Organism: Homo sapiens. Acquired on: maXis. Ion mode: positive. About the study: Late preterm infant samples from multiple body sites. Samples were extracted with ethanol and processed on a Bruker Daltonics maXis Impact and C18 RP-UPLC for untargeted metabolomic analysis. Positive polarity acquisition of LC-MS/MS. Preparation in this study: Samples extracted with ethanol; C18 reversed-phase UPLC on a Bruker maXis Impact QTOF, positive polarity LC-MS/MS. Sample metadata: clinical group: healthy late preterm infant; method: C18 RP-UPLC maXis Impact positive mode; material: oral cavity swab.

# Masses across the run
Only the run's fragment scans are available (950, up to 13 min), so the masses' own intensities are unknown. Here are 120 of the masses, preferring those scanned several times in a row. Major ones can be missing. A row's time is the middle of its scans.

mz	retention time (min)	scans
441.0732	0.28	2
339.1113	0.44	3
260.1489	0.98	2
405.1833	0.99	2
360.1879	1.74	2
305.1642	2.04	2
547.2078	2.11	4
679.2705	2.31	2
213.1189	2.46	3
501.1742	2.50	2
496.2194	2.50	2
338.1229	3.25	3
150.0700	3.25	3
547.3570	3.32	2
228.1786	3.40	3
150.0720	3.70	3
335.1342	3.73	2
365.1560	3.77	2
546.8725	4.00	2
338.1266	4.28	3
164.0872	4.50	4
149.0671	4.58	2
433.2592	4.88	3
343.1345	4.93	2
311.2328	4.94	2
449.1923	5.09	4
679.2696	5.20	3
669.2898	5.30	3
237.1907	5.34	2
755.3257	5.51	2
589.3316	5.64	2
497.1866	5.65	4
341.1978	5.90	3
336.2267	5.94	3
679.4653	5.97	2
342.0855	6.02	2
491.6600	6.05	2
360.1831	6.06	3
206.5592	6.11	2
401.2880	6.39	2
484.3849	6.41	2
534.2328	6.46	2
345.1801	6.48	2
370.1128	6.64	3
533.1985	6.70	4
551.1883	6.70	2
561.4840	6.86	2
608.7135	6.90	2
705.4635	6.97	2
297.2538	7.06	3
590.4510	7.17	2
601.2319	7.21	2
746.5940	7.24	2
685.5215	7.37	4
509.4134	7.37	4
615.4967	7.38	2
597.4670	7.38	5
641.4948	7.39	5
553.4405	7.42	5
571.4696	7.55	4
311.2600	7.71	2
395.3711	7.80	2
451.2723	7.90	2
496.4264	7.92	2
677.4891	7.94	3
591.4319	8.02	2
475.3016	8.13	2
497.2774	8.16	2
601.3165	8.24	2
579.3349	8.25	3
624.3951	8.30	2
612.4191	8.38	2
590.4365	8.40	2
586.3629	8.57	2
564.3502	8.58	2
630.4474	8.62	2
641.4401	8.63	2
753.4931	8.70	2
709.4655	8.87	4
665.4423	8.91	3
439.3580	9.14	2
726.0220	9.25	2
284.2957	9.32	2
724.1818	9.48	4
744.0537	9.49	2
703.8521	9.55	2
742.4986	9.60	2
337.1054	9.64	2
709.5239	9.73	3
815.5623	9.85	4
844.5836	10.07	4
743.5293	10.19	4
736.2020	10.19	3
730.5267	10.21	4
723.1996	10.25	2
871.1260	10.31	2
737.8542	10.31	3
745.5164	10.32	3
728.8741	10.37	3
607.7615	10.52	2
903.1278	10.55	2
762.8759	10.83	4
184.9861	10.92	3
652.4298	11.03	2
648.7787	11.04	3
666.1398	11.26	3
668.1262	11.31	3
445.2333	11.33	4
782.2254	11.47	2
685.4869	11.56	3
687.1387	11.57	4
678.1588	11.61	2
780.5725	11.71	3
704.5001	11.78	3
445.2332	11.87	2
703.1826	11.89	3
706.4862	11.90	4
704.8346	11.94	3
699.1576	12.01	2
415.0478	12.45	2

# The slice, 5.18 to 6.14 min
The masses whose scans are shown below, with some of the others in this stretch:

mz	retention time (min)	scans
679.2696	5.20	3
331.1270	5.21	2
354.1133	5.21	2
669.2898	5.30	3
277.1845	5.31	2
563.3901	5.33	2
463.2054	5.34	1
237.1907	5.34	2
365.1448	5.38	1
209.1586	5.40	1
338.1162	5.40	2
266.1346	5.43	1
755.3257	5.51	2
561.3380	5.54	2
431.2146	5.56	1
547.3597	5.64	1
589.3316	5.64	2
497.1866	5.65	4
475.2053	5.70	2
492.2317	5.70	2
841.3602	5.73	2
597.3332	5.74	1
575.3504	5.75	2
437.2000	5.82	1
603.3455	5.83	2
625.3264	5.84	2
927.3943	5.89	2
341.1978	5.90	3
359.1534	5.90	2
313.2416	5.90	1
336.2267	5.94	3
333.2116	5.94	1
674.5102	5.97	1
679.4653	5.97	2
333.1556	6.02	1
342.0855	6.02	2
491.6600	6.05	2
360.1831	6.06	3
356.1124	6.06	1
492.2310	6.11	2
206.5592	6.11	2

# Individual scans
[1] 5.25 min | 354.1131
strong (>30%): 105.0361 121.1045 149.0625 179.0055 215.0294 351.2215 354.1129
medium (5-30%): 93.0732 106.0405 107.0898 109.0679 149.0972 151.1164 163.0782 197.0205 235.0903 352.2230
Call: Reads as metal adduct ion. A better scan would help confirm this.

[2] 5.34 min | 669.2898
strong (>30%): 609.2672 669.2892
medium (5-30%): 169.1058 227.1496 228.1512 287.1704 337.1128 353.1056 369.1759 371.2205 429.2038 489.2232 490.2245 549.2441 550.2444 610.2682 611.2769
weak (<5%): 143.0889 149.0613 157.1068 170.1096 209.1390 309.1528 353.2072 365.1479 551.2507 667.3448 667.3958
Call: Mass differences fit C2H4O2 to 609.2672, C6H12O6 to 489.2232.

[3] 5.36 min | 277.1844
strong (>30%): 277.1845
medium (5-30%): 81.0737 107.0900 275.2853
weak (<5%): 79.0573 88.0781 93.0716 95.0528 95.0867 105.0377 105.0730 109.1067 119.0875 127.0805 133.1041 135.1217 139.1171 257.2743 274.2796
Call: Low-mass fragments fit 93.0716 C7H9+.

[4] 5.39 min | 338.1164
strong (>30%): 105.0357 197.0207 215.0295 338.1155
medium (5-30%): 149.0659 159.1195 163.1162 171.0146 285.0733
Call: Best ion formula, uncertain: C16H15F2N5Na+. A better scan would help confirm this.

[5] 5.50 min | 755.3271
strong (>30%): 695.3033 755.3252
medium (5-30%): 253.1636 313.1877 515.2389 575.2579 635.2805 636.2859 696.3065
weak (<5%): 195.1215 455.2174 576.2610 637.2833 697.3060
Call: Mass differences fit C2H4O2 to 695.3033, C6H12O6 to 575.2579.

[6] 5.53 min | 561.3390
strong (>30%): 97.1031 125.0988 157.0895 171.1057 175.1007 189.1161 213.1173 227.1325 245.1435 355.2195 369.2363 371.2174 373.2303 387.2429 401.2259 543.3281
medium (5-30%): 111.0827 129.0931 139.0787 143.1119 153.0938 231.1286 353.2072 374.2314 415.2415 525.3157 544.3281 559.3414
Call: Mass differences fit H2O to 543.3281, 2 H2O to 525.3157. Low-mass fragments fit 129.0931 C7H13O2+, 97.1031 C7H13+.

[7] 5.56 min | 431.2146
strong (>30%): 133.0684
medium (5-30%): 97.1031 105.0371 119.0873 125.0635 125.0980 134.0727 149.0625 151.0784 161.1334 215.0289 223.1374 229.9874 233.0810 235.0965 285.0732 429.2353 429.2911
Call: Low-mass fragments fit 125.0980 C8H13O+, 97.1031 C7H13+.

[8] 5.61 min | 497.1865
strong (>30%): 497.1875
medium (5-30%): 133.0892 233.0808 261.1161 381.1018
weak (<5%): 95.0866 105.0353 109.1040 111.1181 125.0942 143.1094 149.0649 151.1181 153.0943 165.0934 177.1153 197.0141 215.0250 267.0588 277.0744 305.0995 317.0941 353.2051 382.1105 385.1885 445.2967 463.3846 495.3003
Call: Low-mass fragments fit 111.1181 C8H15+, 95.0866 C7H11+.

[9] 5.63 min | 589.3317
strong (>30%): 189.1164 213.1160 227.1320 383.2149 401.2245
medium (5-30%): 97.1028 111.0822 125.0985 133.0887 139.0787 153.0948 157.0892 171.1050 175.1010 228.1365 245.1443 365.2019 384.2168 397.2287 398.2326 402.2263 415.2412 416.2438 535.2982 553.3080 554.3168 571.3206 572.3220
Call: Mass differences fit H2O to 571.3206, 2 H2O to 553.3080. Low-mass fragments fit 97.1028 C7H13+.

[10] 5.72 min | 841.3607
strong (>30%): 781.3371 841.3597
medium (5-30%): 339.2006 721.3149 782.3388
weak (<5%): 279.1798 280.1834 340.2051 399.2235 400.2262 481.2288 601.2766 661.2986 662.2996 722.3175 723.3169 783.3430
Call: Mass differences fit C2H4O2 to 781.3371, C6H12O6 to 661.2986.

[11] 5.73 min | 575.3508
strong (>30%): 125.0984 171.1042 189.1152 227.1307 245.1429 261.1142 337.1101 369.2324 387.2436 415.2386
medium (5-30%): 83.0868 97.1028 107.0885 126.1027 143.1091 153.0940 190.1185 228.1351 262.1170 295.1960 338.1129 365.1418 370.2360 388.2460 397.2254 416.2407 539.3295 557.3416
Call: Mass differences fit H2O to 557.3416, 2 H2O to 539.3295. Low-mass fragments fit 97.1028 C7H13+, 83.0868 C6H11+.

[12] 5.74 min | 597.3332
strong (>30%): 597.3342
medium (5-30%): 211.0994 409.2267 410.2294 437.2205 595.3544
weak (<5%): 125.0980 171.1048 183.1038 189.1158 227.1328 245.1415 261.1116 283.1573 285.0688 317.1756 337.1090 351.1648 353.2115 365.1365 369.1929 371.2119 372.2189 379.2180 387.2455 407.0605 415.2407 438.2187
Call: Low-mass fragments fit 125.0980 C8H13O+.

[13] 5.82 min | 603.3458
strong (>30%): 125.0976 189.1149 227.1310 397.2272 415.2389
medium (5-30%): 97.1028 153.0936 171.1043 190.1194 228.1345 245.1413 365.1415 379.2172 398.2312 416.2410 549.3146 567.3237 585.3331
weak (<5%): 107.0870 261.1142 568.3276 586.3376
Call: Best ion formula, uncertain: C30H51O12+. Much of the strong signal is not assigned to this ion.

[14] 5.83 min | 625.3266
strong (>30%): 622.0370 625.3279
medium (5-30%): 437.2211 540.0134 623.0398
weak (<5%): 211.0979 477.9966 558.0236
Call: Best ion formula, uncertain: C30H50NaO12+. A better scan would help confirm this. Much of the strong signal is not assigned to this ion.

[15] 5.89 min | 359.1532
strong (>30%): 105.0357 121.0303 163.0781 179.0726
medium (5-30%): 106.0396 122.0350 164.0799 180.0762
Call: Composition C20H23O6+; not identified further. A better scan would help confirm this. Much of the strong signal is not assigned to this ion.

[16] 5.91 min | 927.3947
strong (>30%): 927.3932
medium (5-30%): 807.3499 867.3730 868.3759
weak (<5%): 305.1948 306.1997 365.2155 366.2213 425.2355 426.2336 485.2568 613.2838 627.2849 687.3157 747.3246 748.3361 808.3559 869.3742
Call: Mass differences fit C2H4O2 to 867.3730, C6H12O6 to 747.3246.

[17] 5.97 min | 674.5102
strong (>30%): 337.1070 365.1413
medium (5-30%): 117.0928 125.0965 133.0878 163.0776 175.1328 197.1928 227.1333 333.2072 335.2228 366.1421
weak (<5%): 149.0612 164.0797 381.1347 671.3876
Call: Best ion formula, uncertain: C33H72NO12+. This spectrum alone may not be enough to confirm it.

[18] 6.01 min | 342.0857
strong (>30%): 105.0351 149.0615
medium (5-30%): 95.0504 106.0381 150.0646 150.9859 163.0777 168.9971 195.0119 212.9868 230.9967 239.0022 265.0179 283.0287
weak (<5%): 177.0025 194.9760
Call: Not annotated.

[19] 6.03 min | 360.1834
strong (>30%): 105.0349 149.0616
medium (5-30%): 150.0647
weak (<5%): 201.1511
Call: Best ion formula, uncertain: C20H26NO5+.
Peak assignments:
  105.0349 = C7H5O+
  149.0616 = C9H9O2+

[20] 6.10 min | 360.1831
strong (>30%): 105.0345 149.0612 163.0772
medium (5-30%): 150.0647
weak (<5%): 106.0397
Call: Best ion formula, uncertain: C20H26NO5+.
Peak assignments:
  105.0345 = C7H5O+
  149.0612 = C9H9O2+
  163.0772 = C10H11O2+ loss of C10H15NO3

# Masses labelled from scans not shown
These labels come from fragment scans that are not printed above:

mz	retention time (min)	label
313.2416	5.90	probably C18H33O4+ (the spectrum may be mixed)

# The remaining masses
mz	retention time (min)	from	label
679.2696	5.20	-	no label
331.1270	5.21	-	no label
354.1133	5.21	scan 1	probably a metal adduct ion
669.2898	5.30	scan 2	no label
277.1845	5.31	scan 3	no label
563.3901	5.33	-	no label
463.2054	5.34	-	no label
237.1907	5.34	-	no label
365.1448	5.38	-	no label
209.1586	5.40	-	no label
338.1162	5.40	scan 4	tentatively C16H15F2N5Na+
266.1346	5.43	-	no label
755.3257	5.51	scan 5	no label
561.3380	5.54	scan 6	no label
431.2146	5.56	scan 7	no label
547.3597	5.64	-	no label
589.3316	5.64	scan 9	no label
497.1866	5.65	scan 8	no label
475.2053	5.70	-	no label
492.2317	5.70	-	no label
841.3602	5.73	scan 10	no label
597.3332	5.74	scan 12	no label
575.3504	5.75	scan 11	no label
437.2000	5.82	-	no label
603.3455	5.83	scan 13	tentatively C30H51O12+ (the spectrum may be mixed)
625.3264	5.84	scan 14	tentatively C30H50NaO12+ (the spectrum may be mixed)
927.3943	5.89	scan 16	no label
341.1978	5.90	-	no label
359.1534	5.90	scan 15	probably C20H23O6+ (the spectrum may be mixed)
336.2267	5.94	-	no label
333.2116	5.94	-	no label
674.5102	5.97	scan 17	tentatively C33H72NO12+
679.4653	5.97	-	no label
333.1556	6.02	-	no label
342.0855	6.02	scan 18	no label
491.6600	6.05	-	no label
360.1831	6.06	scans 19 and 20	tentatively C20H26NO5+
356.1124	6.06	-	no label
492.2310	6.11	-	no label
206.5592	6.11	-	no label